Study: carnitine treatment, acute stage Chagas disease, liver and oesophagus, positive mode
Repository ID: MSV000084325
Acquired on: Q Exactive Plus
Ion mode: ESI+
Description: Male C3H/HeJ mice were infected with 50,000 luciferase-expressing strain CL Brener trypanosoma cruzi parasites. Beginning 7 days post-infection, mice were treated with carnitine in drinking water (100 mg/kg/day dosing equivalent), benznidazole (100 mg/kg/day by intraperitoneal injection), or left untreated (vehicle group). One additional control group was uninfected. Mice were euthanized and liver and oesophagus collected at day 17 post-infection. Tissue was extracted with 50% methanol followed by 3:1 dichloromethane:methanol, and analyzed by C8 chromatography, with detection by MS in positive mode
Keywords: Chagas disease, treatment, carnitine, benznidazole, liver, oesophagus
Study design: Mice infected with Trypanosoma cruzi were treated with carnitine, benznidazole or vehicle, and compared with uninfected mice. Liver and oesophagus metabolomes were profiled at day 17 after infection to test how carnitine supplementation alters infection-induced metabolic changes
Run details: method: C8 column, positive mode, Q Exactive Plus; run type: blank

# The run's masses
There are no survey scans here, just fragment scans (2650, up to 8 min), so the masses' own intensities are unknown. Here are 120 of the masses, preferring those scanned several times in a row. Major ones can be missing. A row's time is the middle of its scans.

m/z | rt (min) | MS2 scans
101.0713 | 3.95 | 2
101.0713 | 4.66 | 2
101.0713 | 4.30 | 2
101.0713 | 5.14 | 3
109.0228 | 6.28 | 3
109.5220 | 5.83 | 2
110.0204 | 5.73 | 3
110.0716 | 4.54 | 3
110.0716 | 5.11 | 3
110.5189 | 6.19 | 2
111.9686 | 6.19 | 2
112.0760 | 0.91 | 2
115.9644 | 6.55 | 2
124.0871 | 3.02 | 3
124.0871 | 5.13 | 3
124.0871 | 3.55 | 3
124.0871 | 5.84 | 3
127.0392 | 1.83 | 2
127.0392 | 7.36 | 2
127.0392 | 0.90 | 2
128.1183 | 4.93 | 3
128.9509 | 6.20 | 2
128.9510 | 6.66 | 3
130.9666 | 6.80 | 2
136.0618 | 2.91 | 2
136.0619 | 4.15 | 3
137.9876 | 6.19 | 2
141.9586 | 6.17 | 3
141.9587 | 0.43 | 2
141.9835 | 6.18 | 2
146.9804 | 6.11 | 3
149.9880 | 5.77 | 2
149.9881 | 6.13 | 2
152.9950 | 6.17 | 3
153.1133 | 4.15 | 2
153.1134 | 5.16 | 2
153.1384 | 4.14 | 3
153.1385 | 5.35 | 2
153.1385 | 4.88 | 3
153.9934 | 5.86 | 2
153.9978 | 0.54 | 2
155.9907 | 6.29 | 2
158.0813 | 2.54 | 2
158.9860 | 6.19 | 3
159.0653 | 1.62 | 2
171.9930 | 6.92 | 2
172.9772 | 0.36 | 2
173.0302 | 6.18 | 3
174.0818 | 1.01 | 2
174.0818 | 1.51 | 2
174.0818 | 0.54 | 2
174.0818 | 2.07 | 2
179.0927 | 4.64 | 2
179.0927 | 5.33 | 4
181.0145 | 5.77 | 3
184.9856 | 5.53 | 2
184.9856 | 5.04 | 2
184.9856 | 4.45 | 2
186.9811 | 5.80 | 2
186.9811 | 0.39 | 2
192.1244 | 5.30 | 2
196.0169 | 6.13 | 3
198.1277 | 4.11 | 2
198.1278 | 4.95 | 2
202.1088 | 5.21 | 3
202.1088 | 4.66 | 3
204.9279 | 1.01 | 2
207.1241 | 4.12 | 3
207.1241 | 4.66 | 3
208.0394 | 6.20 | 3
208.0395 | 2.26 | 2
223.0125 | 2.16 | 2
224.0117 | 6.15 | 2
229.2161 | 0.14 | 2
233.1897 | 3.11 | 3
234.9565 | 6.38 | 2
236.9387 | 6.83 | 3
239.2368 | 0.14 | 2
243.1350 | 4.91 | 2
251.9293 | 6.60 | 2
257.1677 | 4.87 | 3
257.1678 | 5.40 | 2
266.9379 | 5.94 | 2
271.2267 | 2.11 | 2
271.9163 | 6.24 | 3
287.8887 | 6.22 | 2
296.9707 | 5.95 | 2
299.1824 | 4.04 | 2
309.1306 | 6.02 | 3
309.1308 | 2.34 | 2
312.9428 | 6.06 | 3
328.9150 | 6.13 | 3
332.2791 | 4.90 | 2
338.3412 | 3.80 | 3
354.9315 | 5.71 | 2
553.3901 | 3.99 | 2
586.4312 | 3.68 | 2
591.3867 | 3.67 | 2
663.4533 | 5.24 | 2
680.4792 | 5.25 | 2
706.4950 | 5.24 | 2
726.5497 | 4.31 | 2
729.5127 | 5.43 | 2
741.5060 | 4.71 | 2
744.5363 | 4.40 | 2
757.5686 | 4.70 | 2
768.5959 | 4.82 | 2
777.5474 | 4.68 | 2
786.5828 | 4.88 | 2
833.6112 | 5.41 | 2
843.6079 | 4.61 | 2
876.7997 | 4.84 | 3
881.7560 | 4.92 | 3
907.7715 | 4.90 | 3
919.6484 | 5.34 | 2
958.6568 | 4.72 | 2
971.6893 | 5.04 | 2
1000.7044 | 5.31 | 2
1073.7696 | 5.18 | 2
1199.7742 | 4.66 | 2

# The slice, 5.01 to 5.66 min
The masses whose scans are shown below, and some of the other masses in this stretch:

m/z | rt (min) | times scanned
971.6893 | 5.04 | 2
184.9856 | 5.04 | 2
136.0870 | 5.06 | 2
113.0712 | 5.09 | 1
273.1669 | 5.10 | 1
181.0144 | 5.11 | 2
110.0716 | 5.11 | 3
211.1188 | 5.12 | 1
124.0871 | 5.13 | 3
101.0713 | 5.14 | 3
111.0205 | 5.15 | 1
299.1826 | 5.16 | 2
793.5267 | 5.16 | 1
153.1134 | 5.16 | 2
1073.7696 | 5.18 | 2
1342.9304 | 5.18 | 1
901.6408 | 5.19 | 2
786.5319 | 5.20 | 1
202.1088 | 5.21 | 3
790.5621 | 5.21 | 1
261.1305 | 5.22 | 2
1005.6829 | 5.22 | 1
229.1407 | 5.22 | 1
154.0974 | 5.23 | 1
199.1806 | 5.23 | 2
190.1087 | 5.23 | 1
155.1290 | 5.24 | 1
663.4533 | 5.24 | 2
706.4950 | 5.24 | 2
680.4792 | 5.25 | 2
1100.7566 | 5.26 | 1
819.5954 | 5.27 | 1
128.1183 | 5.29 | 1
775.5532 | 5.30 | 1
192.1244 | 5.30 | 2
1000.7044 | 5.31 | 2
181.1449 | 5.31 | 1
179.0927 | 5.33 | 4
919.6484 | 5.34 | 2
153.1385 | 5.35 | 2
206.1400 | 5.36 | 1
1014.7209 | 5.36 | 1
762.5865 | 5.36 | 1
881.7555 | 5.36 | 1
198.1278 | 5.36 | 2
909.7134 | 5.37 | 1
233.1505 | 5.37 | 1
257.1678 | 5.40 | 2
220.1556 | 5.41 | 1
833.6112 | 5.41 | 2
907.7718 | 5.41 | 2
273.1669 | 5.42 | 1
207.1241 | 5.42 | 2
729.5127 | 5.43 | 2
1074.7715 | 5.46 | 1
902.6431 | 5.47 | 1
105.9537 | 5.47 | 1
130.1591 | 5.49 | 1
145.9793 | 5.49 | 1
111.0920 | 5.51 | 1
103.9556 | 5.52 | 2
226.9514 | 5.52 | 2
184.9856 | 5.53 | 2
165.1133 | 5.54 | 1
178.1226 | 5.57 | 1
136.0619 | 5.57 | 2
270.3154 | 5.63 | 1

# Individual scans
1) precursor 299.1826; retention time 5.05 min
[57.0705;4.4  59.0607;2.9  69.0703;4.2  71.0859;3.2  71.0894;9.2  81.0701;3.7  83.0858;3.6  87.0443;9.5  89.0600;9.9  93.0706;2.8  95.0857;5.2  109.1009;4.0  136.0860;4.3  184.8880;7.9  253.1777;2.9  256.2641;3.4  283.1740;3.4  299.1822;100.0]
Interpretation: Tentative composition C14H28NaO5+.
Possible structures for C14H28O5 [M+Na]+ (probability): 2,3,14-trihydroxytetradecanoic acid, O=C(O)C(O)C(O)CCCCCCCCCCCO (19%); not listed (81%)
Annotated peaks: 57.0705 = C4H9+; 69.0703 = C5H9+; 71.0859 = C5H11+; 81.0701 = C6H9+; 83.0858 = C6H11+; 87.0443 = C4H7O2+; 89.0600 = C4H9O2+; 93.0706 = C7H9+; 95.0857 = C7H11+; 109.1009 = C8H13+; 253.1777 = C13H26NaO3+; 299.1822 = C14H28NaO5+ precursor

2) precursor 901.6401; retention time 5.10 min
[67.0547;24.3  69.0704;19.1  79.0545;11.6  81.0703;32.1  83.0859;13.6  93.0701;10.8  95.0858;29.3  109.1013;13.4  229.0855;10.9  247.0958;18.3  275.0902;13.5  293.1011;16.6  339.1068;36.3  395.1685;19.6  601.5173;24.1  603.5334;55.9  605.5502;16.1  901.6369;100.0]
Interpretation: Fragments with one fitting formula: 109.1013 C8H13+, 95.0858 C7H11+, 93.0701 C7H9+, 83.0859 C6H11+, 81.0703 C6H9+, 79.0545 C6H7+, 69.0704 C5H9+, 67.0547 C5H7+.

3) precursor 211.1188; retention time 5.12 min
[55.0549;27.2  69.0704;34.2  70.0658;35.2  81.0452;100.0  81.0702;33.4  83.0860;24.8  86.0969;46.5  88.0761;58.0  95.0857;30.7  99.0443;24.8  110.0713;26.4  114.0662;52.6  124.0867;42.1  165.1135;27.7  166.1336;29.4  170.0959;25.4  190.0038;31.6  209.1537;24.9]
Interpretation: Tentative composition C9H15N4O2+. The call may need more than this one scan.
Annotated peaks: 55.0549 = C4H7+; 69.0704 = C5H9+; 70.0658 = C4H8N+; 81.0452 = C4H5N2+; 81.0702 = C6H9+; 83.0860 = C6H11+; 86.0969 = C5H12N+; 88.0761 = C4H10NO+; 95.0857 = C7H11+; 99.0443 = C5H7O2+; 110.0713 = C5H8N3+; 114.0662 = C4H8N3O+; 124.0867 = C6H10N3+; 165.1135 = C8H13N4+

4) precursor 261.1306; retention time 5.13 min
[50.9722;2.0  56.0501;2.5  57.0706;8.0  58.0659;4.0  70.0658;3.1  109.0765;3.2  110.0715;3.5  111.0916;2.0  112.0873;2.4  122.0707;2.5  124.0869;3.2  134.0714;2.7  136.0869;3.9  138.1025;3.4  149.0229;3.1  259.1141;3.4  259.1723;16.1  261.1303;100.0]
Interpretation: Fragments with one fitting formula: 138.1025 C7H12N3+, 136.0869 C7H10N3+, 124.0869 C6H10N3+, 122.0707 C6H8N3+, 111.0916 C6H11N2+, 58.0659 C3H8N+, 57.0706 C4H9+, 56.0501 C3H6N+.

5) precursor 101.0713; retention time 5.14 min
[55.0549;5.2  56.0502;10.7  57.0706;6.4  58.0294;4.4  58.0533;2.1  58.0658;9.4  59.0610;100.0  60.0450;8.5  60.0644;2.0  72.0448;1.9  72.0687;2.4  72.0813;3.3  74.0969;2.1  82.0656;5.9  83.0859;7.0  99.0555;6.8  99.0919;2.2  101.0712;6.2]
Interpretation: C4H9N2O+; most likely C4H8N2O as [M+H]+. No structure assigned.
Annotated peaks: 56.0502 = C3H6N+; 58.0294 = C2H4NO+; 58.0658 = C3H8N+; 59.0610 = C2H7N2+; 60.0450 = C2H6NO+; 101.0712 = C4H9N2O+ precursor

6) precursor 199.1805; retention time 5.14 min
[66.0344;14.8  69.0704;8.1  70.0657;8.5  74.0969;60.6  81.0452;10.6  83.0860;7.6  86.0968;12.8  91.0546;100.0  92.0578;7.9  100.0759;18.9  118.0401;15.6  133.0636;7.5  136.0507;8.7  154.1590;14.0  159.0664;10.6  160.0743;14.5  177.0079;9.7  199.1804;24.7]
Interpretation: Tentative composition C11H23N2O+. The call may need more than this one scan.
Possible structures for C11H22N2O [M+H]+ (probability): 3-cyclohexyl-1,1-diethylurea, CCN(CC)C(=O)NC1CCCCC1 (30%); 3-(cyclopentylmethyl)-1,1-diethylurea, CCN(CC)C(=O)NCC1CCCC1 (4%); not listed (66%)
Annotated peaks: 66.0344 = C4H4N+; 69.0704 = C5H9+; 70.0657 = C4H8N+; 74.0969 = C4H12N+; 81.0452 = C4H5N2+; 83.0860 = C6H11+; 86.0968 = C5H12N+; 91.0546 = C7H7+; 100.0759 = C5H10NO+; 154.1590 = C10H20N+; 199.1804 = C11H23N2O+ precursor

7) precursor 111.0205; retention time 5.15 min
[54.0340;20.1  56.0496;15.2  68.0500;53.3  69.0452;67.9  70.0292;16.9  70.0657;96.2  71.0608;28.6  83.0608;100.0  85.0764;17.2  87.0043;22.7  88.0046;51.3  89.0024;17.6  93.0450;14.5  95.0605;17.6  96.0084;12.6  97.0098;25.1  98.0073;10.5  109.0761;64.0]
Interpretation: Fragments with one fitting formula: 96.0084 C4H2NO2+.

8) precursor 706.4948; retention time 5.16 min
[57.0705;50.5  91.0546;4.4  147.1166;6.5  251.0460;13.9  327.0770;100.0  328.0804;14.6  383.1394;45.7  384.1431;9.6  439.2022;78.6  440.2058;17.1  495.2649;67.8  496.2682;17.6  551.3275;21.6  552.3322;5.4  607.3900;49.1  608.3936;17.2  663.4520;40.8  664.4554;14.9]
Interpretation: Fragments with one fitting formula: 147.1166 C11H15+, 57.0705 C4H9+.

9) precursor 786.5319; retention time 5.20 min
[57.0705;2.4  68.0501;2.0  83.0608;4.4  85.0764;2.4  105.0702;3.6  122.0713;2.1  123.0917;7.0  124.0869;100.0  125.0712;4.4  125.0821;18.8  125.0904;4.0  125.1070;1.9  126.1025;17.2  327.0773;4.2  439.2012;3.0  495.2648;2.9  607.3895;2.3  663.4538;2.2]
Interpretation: Fragments with one fitting formula: 126.1025 C6H12N3+, 125.0821 C5H9N4+, 124.0869 C6H10N3+, 123.0917 C7H11N2+.

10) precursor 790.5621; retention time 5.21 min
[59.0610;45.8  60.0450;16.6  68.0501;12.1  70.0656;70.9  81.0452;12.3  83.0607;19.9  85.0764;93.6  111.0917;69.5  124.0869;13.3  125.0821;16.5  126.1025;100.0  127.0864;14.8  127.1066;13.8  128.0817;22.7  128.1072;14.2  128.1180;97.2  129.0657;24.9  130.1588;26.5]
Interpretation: Fragments with one fitting formula: 130.1588 C8H20N+, 129.0657 C5H9N2O2+, 128.1180 C6H14N3+, 128.1072 C7H14NO+, 128.0817 C5H10N3O+, 126.1025 C6H12N3+, 125.0821 C5H9N4+, 124.0869 C6H10N3+, 111.0917 C6H11N2+, 85.0764 C4H9N2+, 83.0607 C4H7N2+, 81.0452 C4H5N2+, 70.0656 C4H8N+, 68.0501 C4H6N+, 60.0450 C2H6NO+, 59.0610 C2H7N2+.

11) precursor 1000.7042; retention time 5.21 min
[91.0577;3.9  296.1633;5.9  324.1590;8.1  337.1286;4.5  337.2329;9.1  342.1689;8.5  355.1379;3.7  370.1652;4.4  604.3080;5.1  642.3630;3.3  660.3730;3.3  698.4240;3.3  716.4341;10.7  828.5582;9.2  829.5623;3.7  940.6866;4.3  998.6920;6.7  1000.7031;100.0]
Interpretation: Precursor loses C2H4O2 to 940.6866.

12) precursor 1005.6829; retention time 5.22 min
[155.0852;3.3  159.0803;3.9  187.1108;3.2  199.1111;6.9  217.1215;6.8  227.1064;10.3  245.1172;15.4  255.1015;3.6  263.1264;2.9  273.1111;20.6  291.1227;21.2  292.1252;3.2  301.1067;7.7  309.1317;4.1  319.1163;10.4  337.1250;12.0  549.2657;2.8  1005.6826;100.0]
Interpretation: Fragments with one fitting formula: 155.0852 C12H11+.

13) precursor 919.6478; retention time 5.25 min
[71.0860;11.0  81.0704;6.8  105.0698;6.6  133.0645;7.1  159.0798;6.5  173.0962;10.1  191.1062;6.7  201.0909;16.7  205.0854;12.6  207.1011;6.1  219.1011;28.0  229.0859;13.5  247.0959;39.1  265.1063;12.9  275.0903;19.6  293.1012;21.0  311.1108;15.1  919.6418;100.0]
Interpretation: Fragments with one fitting formula: 105.0698 C8H9+, 81.0704 C6H9+, 71.0860 C5H11+.

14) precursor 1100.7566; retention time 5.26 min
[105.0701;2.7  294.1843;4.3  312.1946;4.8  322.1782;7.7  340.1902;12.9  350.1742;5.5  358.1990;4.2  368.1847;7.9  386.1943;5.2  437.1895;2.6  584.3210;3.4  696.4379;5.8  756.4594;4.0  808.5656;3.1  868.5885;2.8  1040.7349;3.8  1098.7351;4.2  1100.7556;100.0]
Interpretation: Precursor loses C2H4O2 to 1040.7349. Fragments with one fitting formula: 105.0701 C8H9+.

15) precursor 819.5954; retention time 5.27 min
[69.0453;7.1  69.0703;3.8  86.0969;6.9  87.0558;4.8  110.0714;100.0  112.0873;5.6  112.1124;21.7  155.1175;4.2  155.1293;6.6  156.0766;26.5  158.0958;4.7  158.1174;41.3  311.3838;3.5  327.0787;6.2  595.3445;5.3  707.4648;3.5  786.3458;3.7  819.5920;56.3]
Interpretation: Fragments with one fitting formula: 156.0766 C6H10N3O2+, 112.1124 C7H14N+, 86.0969 C5H12N+, 69.0453 C3H5N2+.

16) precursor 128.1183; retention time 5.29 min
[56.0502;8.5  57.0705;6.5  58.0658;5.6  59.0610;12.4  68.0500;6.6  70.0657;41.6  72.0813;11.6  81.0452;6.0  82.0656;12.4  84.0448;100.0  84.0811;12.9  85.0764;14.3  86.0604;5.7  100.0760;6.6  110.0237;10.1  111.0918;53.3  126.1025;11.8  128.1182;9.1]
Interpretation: Ion formula C6H14N3+; adduct and structure open.
Annotated peaks: 56.0502 = C3H6N+; 57.0705 = C4H9+; 58.0658 = C3H8N+; 59.0610 = C2H7N2+; 68.0500 = C4H6N+; 70.0657 = C4H8N+; 72.0813 = C4H10N+; 82.0656 = C5H8N+; 84.0811 = C5H10N+; 85.0764 = C4H9N2+; 111.0918 = C6H11N2+; 128.1182 = C6H14N3+ precursor

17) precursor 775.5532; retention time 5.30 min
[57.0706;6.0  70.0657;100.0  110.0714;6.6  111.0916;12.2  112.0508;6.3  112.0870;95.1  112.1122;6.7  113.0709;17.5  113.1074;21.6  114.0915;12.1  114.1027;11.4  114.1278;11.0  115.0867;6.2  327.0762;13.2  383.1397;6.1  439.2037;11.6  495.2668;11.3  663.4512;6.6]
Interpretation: Fragments with one fitting formula: 115.0867 C5H11N2O+, 114.1278 C7H16N+, 114.0915 C6H12NO+, 113.1074 C6H13N2+, 113.0709 C5H9N2O+, 112.1122 C7H14N+, 111.0916 C6H11N2+, 70.0657 C4H8N+, 57.0706 C4H9+.

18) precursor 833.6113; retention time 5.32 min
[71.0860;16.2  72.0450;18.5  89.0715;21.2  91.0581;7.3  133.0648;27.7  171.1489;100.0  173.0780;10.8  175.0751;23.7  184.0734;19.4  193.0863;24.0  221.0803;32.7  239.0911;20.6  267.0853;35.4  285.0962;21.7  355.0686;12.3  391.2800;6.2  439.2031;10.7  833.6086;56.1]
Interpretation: Fragments with one fitting formula: 89.0715 C3H9N2O+, 72.0450 C3H6NO+, 71.0860 C5H11+.

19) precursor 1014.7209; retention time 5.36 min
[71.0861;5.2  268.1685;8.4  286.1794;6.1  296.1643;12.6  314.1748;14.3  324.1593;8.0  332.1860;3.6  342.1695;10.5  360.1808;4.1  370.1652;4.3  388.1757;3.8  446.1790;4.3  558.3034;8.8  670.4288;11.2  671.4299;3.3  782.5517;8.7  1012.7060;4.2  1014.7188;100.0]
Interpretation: Fragments with one fitting formula: 71.0861 C5H11+.

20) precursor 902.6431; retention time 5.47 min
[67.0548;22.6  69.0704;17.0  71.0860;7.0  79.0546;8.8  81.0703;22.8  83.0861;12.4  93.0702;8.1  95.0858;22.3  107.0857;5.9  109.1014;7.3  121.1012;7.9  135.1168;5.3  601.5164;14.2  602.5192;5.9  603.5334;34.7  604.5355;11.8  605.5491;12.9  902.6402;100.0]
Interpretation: Fragments with one fitting formula: 135.1168 C10H15+, 121.1012 C9H13+, 109.1014 C8H13+, 107.0857 C8H11+, 95.0858 C7H11+, 93.0702 C7H9+, 83.0861 C6H11+, 81.0703 C6H9+, 79.0546 C6H7+, 71.0860 C5H11+, 69.0704 C5H9+, 67.0548 C5H7+.

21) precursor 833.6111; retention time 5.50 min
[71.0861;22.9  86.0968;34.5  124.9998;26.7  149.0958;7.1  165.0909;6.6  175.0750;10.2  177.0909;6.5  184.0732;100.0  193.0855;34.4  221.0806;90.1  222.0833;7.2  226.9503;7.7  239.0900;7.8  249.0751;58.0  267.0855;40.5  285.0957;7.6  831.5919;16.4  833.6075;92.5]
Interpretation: Fragments with one fitting formula: 86.0968 C5H12N+, 71.0861 C5H11+.

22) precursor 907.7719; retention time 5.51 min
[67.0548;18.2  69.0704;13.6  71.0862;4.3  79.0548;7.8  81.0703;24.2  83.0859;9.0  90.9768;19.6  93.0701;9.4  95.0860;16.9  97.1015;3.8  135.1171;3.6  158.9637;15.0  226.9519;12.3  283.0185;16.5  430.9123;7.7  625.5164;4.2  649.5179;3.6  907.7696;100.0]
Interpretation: Tentatively the lipid HexCer 48:4;O2 (C54H99NO8, [M+NH4]+).
Annotated peaks: 67.0548 = C5H7+; 69.0704 = C5H9+; 71.0862 = C5H11+; 79.0548 = C6H7+; 81.0703 = C6H9+; 83.0859 = C6H11+; 93.0701 = C7H9+; 95.0860 = C7H11+; 97.1015 = C7H13+; 135.1171 = C10H15+; 625.5164 = C36H69N2O6+; 649.5179 = C38H69N2O6+; 907.7696 = C54H103N2O8+ precursor

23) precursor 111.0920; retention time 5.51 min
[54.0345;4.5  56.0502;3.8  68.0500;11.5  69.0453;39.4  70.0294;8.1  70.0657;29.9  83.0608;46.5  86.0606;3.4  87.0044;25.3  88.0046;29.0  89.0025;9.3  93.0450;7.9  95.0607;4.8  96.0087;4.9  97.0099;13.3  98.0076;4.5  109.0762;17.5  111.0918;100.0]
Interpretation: Ion formula C6H11N2+; adduct and structure open.
Annotated peaks: 54.0345 = C3H4N+; 56.0502 = C3H6N+; 68.0500 = C4H6N+; 69.0453 = C3H5N2+; 70.0657 = C4H8N+; 83.0608 = C4H7N2+; 95.0607 = C5H7N2+; 111.0918 = C6H11N2+ precursor

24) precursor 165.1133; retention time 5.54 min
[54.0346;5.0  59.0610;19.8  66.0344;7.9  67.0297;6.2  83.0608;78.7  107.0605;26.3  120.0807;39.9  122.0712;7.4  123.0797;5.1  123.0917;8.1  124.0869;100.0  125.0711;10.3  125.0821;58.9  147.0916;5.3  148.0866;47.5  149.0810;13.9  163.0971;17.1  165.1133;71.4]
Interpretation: Ion formula C8H13N4+; adduct and structure open.
Annotated peaks: 54.0346 = C3H4N+; 59.0610 = C2H7N2+; 66.0344 = C4H4N+; 67.0297 = C3H3N2+; 83.0608 = C4H7N2+; 107.0605 = C6H7N2+; 122.0712 = C6H8N3+; 123.0917 = C7H11N2+; 124.0869 = C6H10N3+; 125.0821 = C5H9N4+; 148.0866 = C8H10N3+; 165.1133 = C8H13N4+ precursor

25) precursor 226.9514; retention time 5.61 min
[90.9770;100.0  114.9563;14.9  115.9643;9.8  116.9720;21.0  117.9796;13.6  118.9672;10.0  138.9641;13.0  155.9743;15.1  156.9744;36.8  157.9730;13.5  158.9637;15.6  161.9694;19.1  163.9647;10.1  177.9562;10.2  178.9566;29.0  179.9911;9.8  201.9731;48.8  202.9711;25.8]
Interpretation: Reads as salt cluster ion.

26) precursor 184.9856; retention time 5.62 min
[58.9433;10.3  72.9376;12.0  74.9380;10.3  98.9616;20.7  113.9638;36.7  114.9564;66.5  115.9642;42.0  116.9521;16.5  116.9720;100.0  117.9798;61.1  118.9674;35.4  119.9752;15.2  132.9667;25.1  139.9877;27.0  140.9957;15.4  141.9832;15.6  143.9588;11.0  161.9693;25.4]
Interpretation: Reads as inorganic or metal-containing ion.

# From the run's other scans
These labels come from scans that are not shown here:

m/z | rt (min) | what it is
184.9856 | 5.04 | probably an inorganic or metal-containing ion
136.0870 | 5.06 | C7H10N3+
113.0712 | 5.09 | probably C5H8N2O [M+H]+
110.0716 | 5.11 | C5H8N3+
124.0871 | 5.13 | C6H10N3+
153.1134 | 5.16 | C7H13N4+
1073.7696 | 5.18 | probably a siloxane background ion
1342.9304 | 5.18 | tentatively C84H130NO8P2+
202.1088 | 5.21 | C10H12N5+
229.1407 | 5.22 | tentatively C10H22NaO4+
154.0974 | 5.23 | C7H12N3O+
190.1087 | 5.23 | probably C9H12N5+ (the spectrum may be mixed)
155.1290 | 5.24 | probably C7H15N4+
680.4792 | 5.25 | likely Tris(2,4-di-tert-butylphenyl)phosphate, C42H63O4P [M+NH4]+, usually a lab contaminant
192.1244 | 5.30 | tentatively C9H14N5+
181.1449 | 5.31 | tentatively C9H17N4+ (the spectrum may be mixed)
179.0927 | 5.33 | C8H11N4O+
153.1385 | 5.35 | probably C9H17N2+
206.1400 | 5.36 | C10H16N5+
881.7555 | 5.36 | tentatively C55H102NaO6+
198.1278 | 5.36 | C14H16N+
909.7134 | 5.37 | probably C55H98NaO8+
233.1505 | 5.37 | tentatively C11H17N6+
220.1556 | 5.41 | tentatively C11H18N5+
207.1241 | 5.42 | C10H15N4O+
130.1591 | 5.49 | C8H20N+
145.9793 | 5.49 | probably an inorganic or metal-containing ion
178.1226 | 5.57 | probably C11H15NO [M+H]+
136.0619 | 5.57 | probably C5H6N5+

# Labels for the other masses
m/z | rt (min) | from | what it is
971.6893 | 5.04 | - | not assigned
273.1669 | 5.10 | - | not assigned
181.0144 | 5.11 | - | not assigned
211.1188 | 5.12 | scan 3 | tentatively C9H15N4O2+
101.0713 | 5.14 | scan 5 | probably C4H8N2O [M+H]+
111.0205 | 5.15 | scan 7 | not assigned
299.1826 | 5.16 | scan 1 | tentatively C14H28NaO5+
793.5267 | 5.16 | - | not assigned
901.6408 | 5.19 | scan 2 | not assigned
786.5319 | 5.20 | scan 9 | not assigned
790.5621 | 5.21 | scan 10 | not assigned
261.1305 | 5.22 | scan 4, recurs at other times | not assigned (perhaps background, or a peak's tail)
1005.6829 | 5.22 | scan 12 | not assigned
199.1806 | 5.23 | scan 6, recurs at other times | tentatively C11H23N2O+ (perhaps background, or a peak's tail)
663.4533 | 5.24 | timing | probably [M+H]+ of the molecule that gives 680.4792 (likely Tris(2,4-di-tert-butylphenyl)phosphate), usually a lab contaminant
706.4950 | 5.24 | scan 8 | not assigned
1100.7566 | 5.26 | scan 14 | not assigned
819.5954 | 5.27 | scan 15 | not assigned
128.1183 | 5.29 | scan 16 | C6H14N3+
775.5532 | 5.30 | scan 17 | not assigned
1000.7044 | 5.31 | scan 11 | not assigned
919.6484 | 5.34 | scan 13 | not assigned
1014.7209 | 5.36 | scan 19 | not assigned
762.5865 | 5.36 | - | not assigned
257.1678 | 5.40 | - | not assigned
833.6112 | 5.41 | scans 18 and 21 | not assigned
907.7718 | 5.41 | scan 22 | tentatively HexCer 48:4;O2, C54H99NO8 [M+NH4]+
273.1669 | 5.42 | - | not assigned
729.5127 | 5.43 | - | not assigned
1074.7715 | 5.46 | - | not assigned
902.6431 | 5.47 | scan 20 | not assigned
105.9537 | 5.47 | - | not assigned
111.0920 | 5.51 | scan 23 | C6H11N2+
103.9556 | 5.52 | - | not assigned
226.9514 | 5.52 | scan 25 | probably a salt cluster ion
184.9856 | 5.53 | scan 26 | probably an inorganic or metal-containing ion
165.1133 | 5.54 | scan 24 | C8H13N4+
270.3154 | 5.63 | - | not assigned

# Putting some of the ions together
- At 5.25 min, 2 masses probably come from one molecule, likely Tris(2,4-di-tert-butylphenyl)phosphate (C42H63O4P), usually a lab contaminant: 680.4792 [M+NH4]+ and 663.4533 [M+H]+.